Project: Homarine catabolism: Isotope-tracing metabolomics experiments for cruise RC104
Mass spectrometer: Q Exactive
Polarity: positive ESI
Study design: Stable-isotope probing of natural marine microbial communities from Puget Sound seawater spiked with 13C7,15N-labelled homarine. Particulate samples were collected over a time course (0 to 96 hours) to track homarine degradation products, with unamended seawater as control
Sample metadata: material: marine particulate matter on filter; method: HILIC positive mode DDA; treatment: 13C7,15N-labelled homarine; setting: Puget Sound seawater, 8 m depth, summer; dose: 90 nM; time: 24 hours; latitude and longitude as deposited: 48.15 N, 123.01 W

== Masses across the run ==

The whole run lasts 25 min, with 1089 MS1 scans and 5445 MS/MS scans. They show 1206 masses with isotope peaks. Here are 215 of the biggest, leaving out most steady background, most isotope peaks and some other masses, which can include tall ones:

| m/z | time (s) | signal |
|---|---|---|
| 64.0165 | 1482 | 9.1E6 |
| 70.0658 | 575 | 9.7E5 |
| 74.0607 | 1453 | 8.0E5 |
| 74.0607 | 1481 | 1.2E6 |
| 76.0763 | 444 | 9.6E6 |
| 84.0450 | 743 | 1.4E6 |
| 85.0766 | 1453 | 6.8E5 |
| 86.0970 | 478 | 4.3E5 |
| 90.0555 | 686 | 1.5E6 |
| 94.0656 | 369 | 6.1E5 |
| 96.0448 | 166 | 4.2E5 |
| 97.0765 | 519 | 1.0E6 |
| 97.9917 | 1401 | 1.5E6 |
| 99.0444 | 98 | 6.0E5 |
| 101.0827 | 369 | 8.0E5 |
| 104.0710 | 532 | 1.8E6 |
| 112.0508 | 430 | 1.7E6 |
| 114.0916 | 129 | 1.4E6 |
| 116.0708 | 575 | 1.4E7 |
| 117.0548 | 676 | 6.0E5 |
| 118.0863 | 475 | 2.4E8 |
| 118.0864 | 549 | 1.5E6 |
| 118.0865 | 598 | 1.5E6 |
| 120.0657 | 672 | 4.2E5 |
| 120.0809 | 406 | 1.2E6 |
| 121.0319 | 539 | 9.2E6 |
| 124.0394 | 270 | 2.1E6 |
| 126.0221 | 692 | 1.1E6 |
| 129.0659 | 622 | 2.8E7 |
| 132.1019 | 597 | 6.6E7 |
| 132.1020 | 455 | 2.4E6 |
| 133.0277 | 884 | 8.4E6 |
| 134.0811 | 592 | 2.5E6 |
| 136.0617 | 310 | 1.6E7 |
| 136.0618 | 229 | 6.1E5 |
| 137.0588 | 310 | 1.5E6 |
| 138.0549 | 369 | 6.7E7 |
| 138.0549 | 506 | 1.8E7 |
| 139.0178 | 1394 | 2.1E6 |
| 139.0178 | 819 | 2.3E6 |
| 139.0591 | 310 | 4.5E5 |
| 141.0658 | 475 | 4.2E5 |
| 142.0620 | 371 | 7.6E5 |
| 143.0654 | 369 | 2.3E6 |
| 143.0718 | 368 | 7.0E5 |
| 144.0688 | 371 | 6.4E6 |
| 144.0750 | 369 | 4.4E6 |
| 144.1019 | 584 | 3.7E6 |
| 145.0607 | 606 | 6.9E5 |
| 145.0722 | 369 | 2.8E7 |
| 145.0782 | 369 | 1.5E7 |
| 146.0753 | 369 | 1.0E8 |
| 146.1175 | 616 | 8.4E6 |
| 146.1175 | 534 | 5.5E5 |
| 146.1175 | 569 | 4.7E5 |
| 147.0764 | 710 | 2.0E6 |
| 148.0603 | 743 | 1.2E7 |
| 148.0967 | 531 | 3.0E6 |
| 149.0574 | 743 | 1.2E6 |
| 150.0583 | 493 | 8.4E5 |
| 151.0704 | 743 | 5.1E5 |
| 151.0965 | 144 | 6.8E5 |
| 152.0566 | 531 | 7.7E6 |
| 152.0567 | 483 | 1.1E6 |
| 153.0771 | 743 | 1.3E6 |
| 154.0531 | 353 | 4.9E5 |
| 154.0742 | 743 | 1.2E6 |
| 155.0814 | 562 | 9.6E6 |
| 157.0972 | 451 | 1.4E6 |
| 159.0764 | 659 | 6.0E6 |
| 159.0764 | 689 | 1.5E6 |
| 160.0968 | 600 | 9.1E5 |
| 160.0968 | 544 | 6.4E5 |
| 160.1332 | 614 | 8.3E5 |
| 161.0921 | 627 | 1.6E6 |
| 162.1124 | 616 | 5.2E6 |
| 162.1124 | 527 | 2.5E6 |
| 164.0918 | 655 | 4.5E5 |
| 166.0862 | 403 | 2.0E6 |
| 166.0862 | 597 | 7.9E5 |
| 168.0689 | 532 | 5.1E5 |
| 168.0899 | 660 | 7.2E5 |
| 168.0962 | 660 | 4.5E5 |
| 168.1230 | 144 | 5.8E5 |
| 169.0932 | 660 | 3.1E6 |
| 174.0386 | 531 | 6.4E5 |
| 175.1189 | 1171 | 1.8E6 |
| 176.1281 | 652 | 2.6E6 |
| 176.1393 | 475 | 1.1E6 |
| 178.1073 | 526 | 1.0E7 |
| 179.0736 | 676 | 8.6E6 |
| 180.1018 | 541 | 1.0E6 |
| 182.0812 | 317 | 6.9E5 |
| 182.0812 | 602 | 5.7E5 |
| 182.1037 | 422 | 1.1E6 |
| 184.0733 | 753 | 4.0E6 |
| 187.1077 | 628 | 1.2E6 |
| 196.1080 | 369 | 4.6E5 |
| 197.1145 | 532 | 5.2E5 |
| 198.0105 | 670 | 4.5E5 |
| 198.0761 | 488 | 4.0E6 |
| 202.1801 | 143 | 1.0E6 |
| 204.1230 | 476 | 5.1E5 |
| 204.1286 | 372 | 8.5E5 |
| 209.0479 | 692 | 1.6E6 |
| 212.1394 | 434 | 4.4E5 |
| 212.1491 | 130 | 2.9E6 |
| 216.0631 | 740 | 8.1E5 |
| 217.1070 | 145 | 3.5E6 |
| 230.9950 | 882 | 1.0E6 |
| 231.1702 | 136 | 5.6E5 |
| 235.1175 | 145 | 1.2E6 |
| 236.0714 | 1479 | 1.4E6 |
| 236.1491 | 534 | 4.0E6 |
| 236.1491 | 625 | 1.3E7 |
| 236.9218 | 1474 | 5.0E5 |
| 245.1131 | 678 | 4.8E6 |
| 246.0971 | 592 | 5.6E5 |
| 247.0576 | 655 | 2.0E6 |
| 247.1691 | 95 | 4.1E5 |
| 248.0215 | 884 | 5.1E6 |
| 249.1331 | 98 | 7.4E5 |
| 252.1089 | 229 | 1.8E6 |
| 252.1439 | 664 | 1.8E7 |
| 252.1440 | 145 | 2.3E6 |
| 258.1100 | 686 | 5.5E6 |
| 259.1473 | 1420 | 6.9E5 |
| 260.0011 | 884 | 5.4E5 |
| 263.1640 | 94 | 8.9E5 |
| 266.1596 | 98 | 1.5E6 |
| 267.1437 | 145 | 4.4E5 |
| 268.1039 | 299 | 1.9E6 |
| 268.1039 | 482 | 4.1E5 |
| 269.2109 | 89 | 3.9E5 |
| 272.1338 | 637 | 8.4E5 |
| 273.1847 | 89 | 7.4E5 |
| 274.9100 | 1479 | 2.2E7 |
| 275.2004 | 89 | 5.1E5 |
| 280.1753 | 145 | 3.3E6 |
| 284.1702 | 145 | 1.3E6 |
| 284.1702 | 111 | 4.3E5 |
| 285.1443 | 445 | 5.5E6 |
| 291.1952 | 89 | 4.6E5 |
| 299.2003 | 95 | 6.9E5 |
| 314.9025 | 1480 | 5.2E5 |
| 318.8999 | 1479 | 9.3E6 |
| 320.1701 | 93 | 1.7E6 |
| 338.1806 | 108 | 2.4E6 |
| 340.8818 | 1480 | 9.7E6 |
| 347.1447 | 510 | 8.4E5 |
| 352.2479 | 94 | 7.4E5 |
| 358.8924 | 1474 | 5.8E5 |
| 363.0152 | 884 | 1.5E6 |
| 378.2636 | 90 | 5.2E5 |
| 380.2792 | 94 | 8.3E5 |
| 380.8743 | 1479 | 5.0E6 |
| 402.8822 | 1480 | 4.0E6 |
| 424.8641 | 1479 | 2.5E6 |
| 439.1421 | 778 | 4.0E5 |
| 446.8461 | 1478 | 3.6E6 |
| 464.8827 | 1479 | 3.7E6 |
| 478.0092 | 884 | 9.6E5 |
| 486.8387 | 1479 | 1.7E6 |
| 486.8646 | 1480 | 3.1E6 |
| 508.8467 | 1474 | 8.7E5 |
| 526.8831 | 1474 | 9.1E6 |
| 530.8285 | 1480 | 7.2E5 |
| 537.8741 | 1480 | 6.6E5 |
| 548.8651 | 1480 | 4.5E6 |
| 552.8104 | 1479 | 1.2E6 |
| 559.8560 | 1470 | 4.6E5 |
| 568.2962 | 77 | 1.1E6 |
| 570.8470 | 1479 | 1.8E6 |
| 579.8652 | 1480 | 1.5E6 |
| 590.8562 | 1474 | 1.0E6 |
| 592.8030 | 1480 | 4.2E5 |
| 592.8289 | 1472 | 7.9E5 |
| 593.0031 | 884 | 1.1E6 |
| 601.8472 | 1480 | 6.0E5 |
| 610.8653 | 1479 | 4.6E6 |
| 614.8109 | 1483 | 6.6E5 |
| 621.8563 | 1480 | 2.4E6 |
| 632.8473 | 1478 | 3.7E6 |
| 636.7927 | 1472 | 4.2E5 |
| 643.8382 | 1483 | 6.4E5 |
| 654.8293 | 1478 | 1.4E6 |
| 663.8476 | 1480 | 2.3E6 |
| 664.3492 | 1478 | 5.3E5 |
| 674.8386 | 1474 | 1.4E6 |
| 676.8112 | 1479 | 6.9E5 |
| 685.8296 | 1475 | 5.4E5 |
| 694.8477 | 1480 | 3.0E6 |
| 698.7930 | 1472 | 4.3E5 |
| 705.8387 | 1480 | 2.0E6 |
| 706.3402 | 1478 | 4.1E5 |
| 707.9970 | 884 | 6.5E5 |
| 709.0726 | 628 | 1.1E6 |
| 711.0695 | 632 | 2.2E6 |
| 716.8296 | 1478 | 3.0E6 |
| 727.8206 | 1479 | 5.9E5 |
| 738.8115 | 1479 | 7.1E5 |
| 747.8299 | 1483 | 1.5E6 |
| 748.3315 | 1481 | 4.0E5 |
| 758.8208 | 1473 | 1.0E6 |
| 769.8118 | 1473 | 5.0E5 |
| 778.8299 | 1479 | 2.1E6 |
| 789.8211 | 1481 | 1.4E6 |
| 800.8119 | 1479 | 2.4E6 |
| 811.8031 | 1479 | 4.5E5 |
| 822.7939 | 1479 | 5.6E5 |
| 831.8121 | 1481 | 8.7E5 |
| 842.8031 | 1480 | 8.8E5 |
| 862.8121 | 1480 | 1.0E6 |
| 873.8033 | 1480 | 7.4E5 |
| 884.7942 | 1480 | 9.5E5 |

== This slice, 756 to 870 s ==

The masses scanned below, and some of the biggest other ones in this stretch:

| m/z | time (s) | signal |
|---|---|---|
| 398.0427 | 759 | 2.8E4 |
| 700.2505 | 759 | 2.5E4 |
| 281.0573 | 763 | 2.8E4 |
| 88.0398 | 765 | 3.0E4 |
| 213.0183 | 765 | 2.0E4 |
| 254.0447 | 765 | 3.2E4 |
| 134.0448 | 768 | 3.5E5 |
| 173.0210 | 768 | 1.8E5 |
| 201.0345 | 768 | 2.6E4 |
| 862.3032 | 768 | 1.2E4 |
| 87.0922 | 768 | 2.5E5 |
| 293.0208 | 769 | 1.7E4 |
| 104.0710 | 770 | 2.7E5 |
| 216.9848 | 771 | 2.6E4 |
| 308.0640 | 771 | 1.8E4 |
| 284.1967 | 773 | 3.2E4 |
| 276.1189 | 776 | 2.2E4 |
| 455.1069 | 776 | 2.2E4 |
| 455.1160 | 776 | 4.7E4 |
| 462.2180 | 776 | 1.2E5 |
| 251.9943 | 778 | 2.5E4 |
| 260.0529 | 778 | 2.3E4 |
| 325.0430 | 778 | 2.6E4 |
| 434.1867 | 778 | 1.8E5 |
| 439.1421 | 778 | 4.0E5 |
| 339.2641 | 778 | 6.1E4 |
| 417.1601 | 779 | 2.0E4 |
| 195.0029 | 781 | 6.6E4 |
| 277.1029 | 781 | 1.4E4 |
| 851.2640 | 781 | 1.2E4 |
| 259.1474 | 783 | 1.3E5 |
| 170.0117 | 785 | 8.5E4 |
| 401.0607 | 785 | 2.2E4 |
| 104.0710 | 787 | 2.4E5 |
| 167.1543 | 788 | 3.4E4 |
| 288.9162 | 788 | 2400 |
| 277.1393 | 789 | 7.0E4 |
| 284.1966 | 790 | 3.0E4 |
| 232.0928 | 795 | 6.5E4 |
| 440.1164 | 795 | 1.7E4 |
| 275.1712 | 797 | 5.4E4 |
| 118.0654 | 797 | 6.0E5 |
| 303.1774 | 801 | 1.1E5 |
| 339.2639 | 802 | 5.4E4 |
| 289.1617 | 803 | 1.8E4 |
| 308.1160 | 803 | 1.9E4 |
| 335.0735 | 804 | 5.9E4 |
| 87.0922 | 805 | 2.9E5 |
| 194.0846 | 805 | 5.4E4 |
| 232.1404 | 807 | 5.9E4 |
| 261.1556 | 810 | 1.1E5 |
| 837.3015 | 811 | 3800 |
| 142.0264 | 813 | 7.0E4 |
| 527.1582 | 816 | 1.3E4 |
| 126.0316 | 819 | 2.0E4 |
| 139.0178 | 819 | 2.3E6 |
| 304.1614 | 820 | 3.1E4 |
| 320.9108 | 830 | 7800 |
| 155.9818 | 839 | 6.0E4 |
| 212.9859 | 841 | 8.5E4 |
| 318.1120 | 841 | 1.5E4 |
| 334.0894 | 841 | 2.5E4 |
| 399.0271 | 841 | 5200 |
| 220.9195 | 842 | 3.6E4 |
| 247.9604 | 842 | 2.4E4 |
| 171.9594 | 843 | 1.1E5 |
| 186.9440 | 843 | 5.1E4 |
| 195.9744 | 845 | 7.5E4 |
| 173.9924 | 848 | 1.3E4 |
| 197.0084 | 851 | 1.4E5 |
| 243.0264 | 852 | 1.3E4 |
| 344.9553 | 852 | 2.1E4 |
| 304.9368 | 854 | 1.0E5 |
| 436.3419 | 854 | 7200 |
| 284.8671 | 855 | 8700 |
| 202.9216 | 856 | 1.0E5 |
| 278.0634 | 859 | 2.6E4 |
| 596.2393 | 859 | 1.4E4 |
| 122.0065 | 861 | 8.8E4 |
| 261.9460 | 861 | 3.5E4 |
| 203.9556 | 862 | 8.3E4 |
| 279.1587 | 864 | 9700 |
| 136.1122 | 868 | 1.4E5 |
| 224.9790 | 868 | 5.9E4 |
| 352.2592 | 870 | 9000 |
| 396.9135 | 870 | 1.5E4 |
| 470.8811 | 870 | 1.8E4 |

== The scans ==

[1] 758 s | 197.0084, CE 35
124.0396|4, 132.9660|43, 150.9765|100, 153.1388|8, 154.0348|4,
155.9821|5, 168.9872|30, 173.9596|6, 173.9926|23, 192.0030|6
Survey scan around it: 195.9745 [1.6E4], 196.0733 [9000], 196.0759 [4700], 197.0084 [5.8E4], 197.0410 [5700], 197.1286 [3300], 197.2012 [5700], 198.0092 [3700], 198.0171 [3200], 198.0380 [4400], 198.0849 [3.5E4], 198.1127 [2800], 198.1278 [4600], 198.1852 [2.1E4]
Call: Likely inorganic or metal-containing ion.

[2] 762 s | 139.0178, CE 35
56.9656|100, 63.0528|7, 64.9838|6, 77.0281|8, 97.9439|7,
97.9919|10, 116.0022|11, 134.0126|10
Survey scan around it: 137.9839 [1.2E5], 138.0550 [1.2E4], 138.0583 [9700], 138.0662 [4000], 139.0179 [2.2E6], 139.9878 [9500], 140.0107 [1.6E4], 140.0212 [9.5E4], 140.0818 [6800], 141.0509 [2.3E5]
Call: Probably not a sample metabolite as such: calcium adduct ion, CaC4H7N2O+. This scan alone may not settle the call.

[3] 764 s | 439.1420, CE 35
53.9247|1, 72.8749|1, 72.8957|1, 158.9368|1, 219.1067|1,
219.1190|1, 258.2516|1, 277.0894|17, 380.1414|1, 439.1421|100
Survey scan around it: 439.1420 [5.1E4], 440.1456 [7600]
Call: Tentative composition C15H28NaO13+.
Ranked candidates for C15H28O13 [M+Na]+: 0.08 OCC(O)COC1OC(CO)C(OC2OC(CO)C(O)C(O)C2O)C(O)C1O | 0.05 OCC(O)COC1OC(C(O)CO)C(O)C1OC1OC(CO)C(O)C(O)C1O | 0.04 2-(D-glucopyranosyloxy)-3-hydroxypropyl D-galactopyranoside, OCC(COC1OC(CO)C(O)C(O)C1O)OC1OC(CO)C(O)C(O)C1O | 0.83 none of these
Annotated peaks: 277.0894 = C9H18NaO8+ | 439.1421 = C15H28NaO13+ precursor

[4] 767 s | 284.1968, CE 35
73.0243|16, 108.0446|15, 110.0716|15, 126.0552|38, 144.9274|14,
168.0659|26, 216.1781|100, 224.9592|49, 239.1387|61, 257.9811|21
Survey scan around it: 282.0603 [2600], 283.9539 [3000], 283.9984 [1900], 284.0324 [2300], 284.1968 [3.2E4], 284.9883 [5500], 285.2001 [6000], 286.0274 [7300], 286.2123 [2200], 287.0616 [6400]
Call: Likely inorganic or metal-containing ion. This scan alone may not settle the call.

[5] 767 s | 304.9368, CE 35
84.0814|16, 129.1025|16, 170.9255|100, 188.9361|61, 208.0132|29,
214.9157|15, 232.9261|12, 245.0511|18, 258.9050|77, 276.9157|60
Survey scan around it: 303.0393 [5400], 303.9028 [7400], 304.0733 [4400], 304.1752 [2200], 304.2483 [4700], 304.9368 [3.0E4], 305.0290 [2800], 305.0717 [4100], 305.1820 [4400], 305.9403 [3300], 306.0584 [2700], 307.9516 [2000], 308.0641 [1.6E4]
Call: Likely inorganic or metal-containing ion.

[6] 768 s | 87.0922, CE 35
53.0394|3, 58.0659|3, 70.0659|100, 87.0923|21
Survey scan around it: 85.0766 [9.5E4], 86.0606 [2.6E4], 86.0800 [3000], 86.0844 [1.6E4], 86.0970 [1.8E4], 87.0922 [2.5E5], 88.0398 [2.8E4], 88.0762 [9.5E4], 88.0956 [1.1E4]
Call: C4H11N2+; most likely C4H10N2 as [M+H]+. No structure assigned.
Ranked candidates for C4H10N2 [M+H]+: 0.11 2-methylprop-1-ene-1,1-diamine, CC(C)=C(N)N | 0.04 1-imino-2-methylpropan-2-amine, CC(C)(N)C=N | 0.04 but-3-ene-1,1-diamine, C=CCC(N)N | 0.04 2-(methylideneamino)propan-2-amine, C=NC(C)(C)N | 0.03 pyrrolidin-3-amine, NC1CCNC1 | 0.74 none of these
Annotated peaks: 70.0659 = C4H8N+ (loss of NH3) | 87.0923 = C4H11N2+ precursor

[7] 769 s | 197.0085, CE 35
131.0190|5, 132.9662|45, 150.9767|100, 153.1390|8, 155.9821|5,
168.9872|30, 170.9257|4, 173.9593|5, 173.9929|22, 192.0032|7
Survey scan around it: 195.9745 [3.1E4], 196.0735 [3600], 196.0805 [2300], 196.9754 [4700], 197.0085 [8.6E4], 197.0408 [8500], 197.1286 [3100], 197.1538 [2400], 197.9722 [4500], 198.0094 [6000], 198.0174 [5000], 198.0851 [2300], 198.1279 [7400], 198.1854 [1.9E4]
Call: Likely inorganic or metal-containing ion.

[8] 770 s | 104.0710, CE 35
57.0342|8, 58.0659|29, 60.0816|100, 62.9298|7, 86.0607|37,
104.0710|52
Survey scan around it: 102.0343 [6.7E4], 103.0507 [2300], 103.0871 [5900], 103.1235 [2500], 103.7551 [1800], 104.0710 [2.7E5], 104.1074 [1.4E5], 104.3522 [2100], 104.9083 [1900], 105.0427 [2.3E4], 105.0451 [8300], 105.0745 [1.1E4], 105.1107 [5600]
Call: Likely 3-aminoisobutanoic acid, CC(CN)C(=O)O (C4H9NO2, [M+H]+). Class: Carboxylic acids and derivatives.
Ranked candidates for C4H9NO2 [M+H]+: 0.72 3-aminoisobutanoic acid, CC(CN)C(=O)O | 0.28 none of these
Annotated peaks: 57.0342 = C3H5O+ (loss of CH5NO) | 58.0659 = C3H8N+ (loss of CH2O2) | 60.0816 = C3H10N+ (loss of CO2) | 86.0607 = C4H8NO+ (loss of H2O) | 104.0710 = C4H10NO2+ precursor

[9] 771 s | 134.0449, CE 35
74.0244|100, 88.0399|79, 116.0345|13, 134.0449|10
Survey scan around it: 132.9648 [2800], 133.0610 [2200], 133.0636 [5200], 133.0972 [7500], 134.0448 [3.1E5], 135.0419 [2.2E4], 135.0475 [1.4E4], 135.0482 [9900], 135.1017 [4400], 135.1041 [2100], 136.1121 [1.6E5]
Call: [M+H]+ of C4H7NO4: Aspartic acid, NC(CC(=O)O)C(=O)O. Class: Carboxylic acids and derivatives.
Ranked candidates for C4H7NO4 [M+H]+: 0.97 Aspartic acid, NC(CC(=O)O)C(=O)O | 0.03 none of these
Annotated peaks: 74.0244 = C2H4NO2+ (loss of C2H4O2) | 88.0399 = C3H6NO2+ (loss of CH2O2) | 116.0345 = C4H6NO3+ (loss of H2O) | 134.0449 = C4H8NO4+ precursor

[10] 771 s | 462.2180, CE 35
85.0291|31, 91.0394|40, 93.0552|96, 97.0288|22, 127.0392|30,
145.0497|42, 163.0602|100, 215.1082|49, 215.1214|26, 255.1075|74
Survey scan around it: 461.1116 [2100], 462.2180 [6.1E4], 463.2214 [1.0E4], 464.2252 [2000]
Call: C17H36NO13+; most likely C17H32O13 as [M+NH4]+. No structure assigned.
Annotated peaks: 85.0291 = C4H5O2+ | 91.0394 = C3H7O3+ | 93.0552 = C3H9O3+ | 97.0288 = C5H5O2+ | 127.0392 = C6H7O3+ | 145.0497 = C6H9O4+ | 163.0602 = C6H11O5+ | 215.1082 = C14H15O2+ | 255.1075 = C9H19O8+

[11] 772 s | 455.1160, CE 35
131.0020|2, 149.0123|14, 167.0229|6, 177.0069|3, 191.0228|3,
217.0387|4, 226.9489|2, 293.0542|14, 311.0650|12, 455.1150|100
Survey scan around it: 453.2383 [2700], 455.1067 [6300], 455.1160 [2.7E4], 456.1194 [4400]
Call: Appears at about the same time as scan 3, and together they fit one molecule, C15H28O13, as [M+Na]+ there and [M+K]+ here. The ion is then C15H28KO13+.

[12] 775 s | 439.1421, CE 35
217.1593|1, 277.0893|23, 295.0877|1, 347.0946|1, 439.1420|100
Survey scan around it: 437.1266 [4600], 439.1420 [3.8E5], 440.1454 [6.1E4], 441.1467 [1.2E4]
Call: C15H28NaO13+; most likely C15H28O13 as [M+Na]+. No structure assigned. Class: Glycerolipids. Another ion of the same compound would help confirm this.
Annotated peaks: 277.0893 = C9H18NaO8+ | 439.1420 = C15H28NaO13+ precursor

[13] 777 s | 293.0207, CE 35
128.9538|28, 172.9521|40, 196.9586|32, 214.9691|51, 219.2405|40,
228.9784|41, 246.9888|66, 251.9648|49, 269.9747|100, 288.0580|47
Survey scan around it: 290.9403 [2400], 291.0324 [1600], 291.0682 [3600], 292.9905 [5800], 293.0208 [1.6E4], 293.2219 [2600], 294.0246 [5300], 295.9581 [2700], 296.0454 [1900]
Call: Likely inorganic or metal-containing ion.

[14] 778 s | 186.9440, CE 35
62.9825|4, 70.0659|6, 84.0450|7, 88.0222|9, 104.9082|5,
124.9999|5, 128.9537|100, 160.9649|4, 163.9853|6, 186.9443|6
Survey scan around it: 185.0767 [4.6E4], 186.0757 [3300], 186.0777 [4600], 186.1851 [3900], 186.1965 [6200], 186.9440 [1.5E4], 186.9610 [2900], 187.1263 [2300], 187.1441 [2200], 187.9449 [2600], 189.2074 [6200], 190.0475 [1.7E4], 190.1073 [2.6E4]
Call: Likely inorganic or metal-containing ion.

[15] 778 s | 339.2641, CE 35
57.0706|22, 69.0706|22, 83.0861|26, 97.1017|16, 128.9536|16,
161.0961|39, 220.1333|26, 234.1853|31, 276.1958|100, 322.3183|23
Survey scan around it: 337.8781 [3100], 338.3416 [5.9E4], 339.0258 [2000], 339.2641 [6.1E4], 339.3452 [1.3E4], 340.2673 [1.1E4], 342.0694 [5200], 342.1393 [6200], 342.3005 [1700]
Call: Formula candidates: C19H35N2O3+, score 0.71. Top candidate: [M+H]+ of C19H34N2O3. If C19H35N2O3+: assigned ions: 276.1958 C17H26NO2+, 234.1853 C15H24NO+, 161.0961 C11H13O+, 97.1017 C7H13+, 83.0861 C6H11+, 69.0706 C5H9+, 57.0706 C4H9+.

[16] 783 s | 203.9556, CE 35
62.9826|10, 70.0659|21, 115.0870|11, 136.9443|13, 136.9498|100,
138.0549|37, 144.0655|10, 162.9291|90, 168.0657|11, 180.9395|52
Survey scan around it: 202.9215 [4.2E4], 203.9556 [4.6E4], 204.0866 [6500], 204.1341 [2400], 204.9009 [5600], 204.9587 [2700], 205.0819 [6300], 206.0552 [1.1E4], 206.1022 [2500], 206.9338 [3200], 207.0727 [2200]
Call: Likely inorganic or metal-containing ion.

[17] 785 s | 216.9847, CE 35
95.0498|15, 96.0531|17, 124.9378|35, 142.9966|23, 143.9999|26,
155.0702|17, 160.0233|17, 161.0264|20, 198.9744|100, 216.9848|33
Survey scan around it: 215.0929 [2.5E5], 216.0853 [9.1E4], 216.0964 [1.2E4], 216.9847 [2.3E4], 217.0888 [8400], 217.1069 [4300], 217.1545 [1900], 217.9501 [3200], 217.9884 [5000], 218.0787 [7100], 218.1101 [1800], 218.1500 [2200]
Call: Neutral losses: H2O to 198.9744.

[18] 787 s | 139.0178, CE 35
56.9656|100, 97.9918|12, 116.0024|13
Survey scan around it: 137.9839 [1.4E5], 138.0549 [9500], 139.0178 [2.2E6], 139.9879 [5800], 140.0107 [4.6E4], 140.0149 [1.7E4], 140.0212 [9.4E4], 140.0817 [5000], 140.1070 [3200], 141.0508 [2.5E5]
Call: Probably not a sample metabolite as such: calcium adduct ion, CaC4H7N2O+. This scan alone may not settle the call.

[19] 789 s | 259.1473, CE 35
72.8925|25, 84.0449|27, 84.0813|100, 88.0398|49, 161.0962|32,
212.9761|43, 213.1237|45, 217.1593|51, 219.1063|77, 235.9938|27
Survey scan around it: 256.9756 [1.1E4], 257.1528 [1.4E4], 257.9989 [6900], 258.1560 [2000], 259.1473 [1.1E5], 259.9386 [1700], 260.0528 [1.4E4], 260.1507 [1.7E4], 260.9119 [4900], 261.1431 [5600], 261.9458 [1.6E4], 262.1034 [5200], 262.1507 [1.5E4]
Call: Fragments with one fitting formula: 88.0398 C3H6NO2+, 84.0813 C5H10N+, 84.0449 C4H6NO+.

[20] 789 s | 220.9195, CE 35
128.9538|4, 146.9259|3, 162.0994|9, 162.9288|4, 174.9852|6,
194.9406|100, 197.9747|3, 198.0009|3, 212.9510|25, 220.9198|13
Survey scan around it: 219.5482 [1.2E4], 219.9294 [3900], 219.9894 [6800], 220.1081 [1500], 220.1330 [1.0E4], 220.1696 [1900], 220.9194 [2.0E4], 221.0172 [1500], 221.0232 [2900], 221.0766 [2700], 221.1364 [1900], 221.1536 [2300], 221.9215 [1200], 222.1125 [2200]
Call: Likely inorganic or metal-containing ion.

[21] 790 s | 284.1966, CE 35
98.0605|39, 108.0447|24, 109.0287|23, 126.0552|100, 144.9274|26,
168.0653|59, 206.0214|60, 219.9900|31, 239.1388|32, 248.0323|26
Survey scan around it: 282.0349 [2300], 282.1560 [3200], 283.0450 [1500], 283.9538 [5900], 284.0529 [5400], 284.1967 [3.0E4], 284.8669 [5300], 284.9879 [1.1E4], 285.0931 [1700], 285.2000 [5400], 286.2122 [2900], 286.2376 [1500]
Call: Neutral losses: C2H7N to 239.1388. Fragments with one fitting formula: 126.0552 C6H8NO2+, 109.0287 C6H5O2+, 108.0447 C6H6NO+, 98.0605 C5H8NO+.

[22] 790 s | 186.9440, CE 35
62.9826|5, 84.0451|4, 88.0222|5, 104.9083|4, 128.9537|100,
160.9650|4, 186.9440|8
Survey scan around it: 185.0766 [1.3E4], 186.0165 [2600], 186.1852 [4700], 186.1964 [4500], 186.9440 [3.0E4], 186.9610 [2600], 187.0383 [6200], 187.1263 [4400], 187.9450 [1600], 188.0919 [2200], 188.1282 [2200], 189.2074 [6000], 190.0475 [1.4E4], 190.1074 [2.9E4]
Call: Likely inorganic or metal-containing ion.

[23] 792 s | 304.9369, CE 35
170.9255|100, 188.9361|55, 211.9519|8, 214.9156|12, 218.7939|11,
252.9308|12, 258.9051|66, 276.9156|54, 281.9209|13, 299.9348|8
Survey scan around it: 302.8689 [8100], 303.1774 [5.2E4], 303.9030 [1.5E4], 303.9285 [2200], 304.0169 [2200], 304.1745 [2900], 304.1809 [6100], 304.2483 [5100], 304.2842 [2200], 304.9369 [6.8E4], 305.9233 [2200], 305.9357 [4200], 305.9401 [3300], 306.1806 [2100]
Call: Likely inorganic or metal-containing ion.

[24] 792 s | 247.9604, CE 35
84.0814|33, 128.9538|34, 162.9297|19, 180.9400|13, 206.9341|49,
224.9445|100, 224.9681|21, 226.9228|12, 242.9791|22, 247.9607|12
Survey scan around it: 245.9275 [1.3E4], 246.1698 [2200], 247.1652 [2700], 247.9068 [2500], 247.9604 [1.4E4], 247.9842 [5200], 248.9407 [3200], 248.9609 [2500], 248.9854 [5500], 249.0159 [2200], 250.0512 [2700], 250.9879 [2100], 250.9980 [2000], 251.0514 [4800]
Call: Likely inorganic or metal-containing ion.

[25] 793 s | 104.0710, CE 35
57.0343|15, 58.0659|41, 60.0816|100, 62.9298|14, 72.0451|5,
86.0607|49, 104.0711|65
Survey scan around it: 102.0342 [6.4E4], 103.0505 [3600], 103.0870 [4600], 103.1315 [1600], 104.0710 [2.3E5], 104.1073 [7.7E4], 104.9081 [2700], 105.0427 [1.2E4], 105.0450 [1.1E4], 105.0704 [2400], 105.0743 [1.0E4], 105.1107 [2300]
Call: Likely 3-aminoisobutanoic acid, CC(CN)C(=O)O (C4H9NO2, [M+H]+). Class: Carboxylic acids and derivatives.
Ranked candidates for C4H9NO2 [M+H]+: 0.72 3-aminoisobutanoic acid, CC(CN)C(=O)O | 0.28 none of these
Annotated peaks: 57.0343 = C3H5O+ (loss of CH5NO) | 58.0659 = C3H8N+ (loss of CH2O2) | 60.0816 = C3H10N+ (loss of CO2) | 72.0451 = C3H6NO+ (loss of CH4O) | 86.0607 = C4H8NO+ (loss of H2O) | 104.0711 = C4H10NO2+ precursor

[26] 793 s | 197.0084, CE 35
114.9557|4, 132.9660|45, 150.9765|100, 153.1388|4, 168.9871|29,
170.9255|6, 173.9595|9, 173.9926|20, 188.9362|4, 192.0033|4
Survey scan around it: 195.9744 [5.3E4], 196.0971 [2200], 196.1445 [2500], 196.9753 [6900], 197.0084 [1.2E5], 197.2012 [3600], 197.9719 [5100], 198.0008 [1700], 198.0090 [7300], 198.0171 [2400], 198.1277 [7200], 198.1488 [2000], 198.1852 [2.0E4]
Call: Likely inorganic or metal-containing ion.

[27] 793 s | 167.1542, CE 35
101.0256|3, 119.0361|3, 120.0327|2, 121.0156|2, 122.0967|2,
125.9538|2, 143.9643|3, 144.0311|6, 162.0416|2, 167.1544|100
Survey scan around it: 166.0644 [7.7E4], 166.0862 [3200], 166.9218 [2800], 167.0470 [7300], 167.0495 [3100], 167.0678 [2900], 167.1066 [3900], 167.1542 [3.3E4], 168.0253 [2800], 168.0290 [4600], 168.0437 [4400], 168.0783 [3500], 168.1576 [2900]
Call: Ion formula C10H19N2+; adduct and structure open. Another ion of the same compound would help confirm this.

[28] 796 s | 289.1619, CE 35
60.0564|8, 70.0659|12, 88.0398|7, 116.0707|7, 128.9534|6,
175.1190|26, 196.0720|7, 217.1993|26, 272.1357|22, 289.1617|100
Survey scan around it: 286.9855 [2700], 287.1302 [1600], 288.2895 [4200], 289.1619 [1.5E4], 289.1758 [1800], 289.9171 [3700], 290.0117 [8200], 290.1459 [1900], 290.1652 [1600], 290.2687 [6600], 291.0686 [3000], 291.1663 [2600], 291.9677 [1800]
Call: Tentative composition C10H21N6O4+. This spectrum alone may not be enough to confirm it.
Ranked candidates for C10H20N6O4 [M+H]+: 0.22 NC(=O)CC(N)C(=O)OC(=O)C(N)CCCN=C(N)N | 0.78 none of these
Annotated peaks: 70.0659 = C4H8N+ | 88.0398 = C3H6NO2+ | 116.0707 = C5H10NO2+ | 175.1190 = C6H15N4O2+ | 196.0720 = C8H10N3O3+ | 272.1357 = C10H18N5O4+ (loss of NH3) | 289.1617 = C10H21N6O4+ precursor

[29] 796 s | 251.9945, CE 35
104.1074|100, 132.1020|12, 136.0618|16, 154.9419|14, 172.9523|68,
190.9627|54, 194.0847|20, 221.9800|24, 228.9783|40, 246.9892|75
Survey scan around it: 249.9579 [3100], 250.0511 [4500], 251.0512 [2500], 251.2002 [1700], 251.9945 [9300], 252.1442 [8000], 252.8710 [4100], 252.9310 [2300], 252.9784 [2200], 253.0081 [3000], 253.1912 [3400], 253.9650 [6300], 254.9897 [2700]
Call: No annotation.

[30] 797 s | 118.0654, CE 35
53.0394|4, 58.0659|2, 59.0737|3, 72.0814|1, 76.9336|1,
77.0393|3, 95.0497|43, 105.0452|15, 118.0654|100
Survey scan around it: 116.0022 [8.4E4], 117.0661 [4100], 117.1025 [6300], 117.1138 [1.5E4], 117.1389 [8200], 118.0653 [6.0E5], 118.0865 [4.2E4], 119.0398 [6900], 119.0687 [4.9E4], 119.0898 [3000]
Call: Tentative composition C8H8N+.

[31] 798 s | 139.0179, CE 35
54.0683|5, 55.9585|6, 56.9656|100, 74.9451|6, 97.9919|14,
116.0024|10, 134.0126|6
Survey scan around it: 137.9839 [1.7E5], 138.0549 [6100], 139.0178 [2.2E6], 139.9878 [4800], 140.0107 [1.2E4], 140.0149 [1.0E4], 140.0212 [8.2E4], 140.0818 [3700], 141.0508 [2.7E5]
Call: Probably not a sample metabolite as such: calcium adduct ion, CaC4H7N2O+. This scan alone may not settle the call.

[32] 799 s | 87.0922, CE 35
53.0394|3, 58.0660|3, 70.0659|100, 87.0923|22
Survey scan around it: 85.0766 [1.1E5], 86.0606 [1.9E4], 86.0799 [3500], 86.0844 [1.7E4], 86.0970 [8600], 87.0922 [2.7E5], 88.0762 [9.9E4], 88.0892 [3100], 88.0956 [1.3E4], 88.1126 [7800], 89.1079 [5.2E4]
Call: C4H11N2+; most likely C4H10N2 as [M+H]+. No structure assigned.
Ranked candidates for C4H10N2 [M+H]+: 0.11 2-methylprop-1-ene-1,1-diamine, CC(C)=C(N)N | 0.04 1-imino-2-methylpropan-2-amine, CC(C)(N)C=N | 0.04 but-3-ene-1,1-diamine, C=CCC(N)N | 0.04 2-(methylideneamino)propan-2-amine, C=NC(C)(C)N | 0.03 pyrrolidin-3-amine, NC1CCNC1 | 0.74 none of these
Annotated peaks: 70.0659 = C4H8N+ (loss of NH3) | 87.0923 = C4H11N2+ precursor

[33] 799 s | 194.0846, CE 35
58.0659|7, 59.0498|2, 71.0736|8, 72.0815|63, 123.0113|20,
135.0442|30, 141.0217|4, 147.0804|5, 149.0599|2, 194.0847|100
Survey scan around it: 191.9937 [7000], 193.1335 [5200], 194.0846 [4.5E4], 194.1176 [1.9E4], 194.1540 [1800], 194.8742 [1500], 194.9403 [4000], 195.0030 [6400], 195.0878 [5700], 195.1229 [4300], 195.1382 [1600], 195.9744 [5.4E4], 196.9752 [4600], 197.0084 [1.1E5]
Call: Tentative composition C7H16NO3S+.
Annotated peaks: 58.0659 = C3H8N+ | 72.0815 = C4H10N+ | 123.0113 = C3H7O3S+ (loss of C4H9N) | 194.0847 = C7H16NO3S+ precursor

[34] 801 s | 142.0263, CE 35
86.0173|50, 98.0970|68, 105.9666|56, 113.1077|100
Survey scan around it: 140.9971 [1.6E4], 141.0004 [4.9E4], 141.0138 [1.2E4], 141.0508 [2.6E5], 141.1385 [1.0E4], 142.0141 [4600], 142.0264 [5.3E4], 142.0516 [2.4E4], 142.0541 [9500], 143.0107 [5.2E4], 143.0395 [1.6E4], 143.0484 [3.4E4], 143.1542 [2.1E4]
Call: Ion formula C4H9KNO2+; adduct and structure open. Another ion of the same compound would help confirm this. Some main peaks are unassigned, so the spectrum may be mixed. The spectrum may be mixed.

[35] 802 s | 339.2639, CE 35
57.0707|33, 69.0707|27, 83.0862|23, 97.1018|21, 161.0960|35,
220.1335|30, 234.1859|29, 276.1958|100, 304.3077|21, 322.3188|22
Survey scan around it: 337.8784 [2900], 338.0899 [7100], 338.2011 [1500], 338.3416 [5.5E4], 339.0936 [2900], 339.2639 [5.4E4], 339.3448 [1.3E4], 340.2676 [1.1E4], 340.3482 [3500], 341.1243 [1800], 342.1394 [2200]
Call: Fragments with one fitting formula: 97.1018 C7H13+, 83.0862 C6H11+.

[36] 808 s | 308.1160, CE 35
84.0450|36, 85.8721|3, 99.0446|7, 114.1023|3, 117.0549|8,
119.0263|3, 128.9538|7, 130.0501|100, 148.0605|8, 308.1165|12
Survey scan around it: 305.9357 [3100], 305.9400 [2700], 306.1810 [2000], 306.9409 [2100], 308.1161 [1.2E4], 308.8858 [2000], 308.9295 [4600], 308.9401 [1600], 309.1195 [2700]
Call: Fragments with one fitting formula: 130.0501 C5H8NO3+, 117.0549 C5H9O3+, 99.0446 C5H7O2+, 84.0450 C4H6NO+. Formula candidates: C12H22NO6S+, score 0.41.

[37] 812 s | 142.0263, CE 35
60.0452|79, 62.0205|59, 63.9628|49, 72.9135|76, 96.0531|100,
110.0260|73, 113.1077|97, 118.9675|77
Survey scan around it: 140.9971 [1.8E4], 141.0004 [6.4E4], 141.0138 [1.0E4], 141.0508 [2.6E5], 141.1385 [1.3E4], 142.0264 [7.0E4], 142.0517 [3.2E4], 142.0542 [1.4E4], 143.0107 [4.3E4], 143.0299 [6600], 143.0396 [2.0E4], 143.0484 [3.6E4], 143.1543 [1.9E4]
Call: Tentative composition C2H9NO4P+. This scan alone may not settle the call. Some main peaks are unassigned, so the spectrum may be mixed.

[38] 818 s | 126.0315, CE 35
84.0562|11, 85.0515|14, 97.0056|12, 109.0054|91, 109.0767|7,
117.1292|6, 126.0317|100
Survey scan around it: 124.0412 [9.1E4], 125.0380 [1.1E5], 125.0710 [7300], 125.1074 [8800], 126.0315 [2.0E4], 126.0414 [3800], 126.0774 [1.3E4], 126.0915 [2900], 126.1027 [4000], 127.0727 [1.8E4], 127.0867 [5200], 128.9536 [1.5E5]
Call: Ion formula C2H9NO3P+; adduct and structure open. Class: Organic phosphonic acids and derivatives.
Annotated peaks: 97.0056 = CH6O3P+ (loss of CH3N) | 109.0054 = C2H6O3P+ (loss of NH3) | 126.0317 = C2H9NO3P+ precursor

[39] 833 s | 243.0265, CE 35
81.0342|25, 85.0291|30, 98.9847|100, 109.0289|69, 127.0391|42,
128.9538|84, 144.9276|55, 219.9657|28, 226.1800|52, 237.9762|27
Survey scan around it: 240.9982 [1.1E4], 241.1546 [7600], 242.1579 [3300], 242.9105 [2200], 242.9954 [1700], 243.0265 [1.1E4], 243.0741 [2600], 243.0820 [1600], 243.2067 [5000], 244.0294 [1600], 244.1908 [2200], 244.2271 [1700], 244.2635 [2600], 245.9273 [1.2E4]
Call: Ion formula C6H12O8P+; adduct and structure open. The spectrum may be mixed.

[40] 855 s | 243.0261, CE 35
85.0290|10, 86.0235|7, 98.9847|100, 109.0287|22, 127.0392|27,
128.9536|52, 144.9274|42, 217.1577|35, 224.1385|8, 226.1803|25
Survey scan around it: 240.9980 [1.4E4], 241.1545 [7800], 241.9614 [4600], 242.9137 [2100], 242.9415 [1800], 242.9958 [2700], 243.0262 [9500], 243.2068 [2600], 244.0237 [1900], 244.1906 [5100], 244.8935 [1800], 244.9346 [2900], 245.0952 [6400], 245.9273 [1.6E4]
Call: Ion formula C6H12O8P+; adduct and structure open.
Annotated peaks: 85.0290 = C4H5O2+ | 98.9847 = H4O4P+ | 109.0287 = C6H5O2+ | 127.0392 = C6H7O3+

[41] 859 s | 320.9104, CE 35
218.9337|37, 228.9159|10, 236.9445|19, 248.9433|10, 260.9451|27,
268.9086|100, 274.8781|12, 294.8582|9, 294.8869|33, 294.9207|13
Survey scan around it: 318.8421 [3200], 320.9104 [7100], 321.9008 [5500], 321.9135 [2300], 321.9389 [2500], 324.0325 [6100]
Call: Likely inorganic or metal-containing ion.

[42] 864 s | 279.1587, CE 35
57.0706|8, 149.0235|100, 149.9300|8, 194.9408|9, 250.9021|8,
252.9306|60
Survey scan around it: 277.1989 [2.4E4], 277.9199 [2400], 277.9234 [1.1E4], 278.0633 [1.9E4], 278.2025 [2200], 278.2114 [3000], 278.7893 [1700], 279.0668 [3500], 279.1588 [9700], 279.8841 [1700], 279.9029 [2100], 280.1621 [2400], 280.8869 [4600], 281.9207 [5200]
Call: C16H23O4+; most likely C16H22O4 as [M+H]+. No structure assigned. Class: Benzene and substituted derivatives.
Ranked candidates for C16H22O4 [M+H]+: 0.47 Dibutyl phthalate, CCCCOC(=O)c1ccccc1C(=O)OCCCC | 0.08 Octyl hydrogen phthalate, CCCCCCCCOC(=O)c1ccccc1C(=O)O | 0.07 Diisobutyl phthalate, CC(C)COC(=O)c1ccccc1C(=O)OCC(C)C | 0.38 none of these
Annotated peaks: 57.0706 = C4H9+ | 149.0235 = C8H5O3+

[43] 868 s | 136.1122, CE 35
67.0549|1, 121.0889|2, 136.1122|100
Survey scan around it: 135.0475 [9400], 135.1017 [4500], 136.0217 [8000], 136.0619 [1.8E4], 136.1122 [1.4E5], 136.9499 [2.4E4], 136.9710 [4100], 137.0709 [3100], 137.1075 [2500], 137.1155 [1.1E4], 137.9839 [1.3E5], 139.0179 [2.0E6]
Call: Ion formula C9H14N+; adduct and structure open.
Annotated peaks: 67.0549 = C5H7+ (loss of C4H7N) | 121.0889 = C8H11N+• | 136.1122 = C9H14N+ precursor

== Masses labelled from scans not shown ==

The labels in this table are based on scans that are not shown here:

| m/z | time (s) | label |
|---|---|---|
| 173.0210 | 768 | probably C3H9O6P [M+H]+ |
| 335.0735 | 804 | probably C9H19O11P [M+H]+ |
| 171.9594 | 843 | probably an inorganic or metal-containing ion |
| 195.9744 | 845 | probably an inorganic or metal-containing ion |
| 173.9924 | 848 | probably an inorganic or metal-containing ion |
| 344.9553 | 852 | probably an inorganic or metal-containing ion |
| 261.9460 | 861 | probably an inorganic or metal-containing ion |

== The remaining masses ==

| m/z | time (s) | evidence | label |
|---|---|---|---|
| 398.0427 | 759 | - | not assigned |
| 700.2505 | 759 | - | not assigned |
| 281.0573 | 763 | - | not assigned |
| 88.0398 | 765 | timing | probably an in-source fragment of the molecule that gives 134.0448 (Aspartic acid) |
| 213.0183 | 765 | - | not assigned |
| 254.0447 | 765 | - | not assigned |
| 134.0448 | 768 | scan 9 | Aspartic acid, C4H7NO4 [M+H]+ |
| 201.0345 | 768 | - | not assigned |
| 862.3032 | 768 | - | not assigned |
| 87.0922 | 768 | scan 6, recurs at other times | probably C4H10N2 [M+H]+ (perhaps background, or a peak's tail) |
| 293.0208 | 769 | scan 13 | probably an inorganic or metal-containing ion |
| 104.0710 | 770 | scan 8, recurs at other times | likely 3-aminoisobutanoic acid, C4H9NO2 [M+H]+ (perhaps background, or a peak's tail) |
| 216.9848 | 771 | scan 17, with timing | probably [M+2Na-H]+ of the molecule that gives 173.0210 (C3H9O6P) |
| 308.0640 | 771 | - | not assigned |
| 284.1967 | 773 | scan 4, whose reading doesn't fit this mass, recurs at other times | not assigned (perhaps background, or a peak's tail) |
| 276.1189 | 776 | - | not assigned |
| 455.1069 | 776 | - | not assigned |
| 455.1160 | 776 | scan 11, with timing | probably [M+K]+ of the molecule that gives 439.1421 (C15H28O13) |
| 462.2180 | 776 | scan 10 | probably C17H32O13 [M+NH4]+ |
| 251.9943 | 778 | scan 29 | not assigned |
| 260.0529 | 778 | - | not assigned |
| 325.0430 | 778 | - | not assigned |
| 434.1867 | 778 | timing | probably [M+NH4]+ of the molecule that gives 439.1421 (C15H28O13) |
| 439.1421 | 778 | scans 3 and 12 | probably C15H28O13 [M+Na]+ |
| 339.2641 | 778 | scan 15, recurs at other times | not assigned (perhaps background, or a peak's tail) |
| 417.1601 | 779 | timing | probably [M+H]+ of the molecule that gives 439.1421 (C15H28O13) |
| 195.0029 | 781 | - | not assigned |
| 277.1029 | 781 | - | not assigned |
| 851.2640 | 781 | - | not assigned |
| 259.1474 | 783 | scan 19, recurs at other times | not assigned (perhaps background, or a peak's tail) |
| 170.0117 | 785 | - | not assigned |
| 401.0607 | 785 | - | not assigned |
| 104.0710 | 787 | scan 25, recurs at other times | likely 3-aminoisobutanoic acid, C4H9NO2 [M+H]+ (perhaps background, or a peak's tail) |
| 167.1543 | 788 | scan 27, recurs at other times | probably C10H19N2+ (perhaps background, or a peak's tail) |
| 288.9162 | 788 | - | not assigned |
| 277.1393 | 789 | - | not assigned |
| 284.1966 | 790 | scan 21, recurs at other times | not assigned (perhaps background, or a peak's tail) |
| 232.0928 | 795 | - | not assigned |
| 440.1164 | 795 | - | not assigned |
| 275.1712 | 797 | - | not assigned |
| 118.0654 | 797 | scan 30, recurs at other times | tentatively C8H8N+ (perhaps background, or a peak's tail) |
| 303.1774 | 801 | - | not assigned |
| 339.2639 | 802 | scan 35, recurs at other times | not assigned (perhaps background, or a peak's tail) |
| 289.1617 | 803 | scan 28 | tentatively C10H21N6O4+ |
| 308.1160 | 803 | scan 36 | not assigned |
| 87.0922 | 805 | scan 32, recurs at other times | probably C4H10N2 [M+H]+ (perhaps background, or a peak's tail) |
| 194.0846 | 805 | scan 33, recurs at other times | tentatively C7H16NO3S+ (perhaps background, or a peak's tail) |
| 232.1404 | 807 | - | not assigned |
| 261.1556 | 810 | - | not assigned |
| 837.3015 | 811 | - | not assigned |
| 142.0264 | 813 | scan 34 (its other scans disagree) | probably C4H9KNO2+ (the spectrum may be mixed) |
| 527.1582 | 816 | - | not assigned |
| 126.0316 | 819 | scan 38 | C2H9NO3P+ |
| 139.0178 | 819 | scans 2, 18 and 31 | probably a calcium adduct ion |
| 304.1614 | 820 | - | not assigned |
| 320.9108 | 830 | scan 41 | probably an inorganic or metal-containing ion |
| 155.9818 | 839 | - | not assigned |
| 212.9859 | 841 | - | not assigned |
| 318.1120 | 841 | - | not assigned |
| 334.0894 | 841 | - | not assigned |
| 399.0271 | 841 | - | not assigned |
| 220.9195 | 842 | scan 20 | probably an inorganic or metal-containing ion |
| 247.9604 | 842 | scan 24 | probably an inorganic or metal-containing ion |
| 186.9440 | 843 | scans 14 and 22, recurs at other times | probably an inorganic or metal-containing ion (perhaps background, or a peak's tail) |
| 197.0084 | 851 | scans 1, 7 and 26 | probably an inorganic or metal-containing ion |
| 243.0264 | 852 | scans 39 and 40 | probably C6H12O8P+ (the spectrum may be mixed) |
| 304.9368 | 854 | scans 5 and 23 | probably an inorganic or metal-containing ion |
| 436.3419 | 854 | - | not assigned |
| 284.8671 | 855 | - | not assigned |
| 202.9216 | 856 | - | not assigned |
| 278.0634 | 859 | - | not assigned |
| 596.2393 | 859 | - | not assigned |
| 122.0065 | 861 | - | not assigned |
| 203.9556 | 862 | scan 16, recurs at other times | probably an inorganic or metal-containing ion (perhaps background, or a peak's tail) |
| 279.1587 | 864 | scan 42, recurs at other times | probably C16H22O4 [M+H]+ (perhaps background, or a peak's tail) |
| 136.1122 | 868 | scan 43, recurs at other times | C9H14N+ (perhaps background, or a peak's tail) |
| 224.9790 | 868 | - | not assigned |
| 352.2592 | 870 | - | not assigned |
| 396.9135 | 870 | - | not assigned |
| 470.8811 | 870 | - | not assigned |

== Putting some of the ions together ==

- At 768 s, 2 masses probably come from one molecule, Aspartic acid (C4H7NO4): 134.0448 [M+H]+ and 88.0398 fragment.
- At 768 s, 2 masses probably come from one molecule, C3H9O6P: 173.0210 [M+H]+ and 216.9848 [M+2Na-H]+.
- At 778 s, 4 masses probably come from one molecule, C15H28O13: 439.1421 [M+Na]+, 417.1601 [M+H]+, 434.1867 [M+NH4]+ and 455.1160 [M+K]+.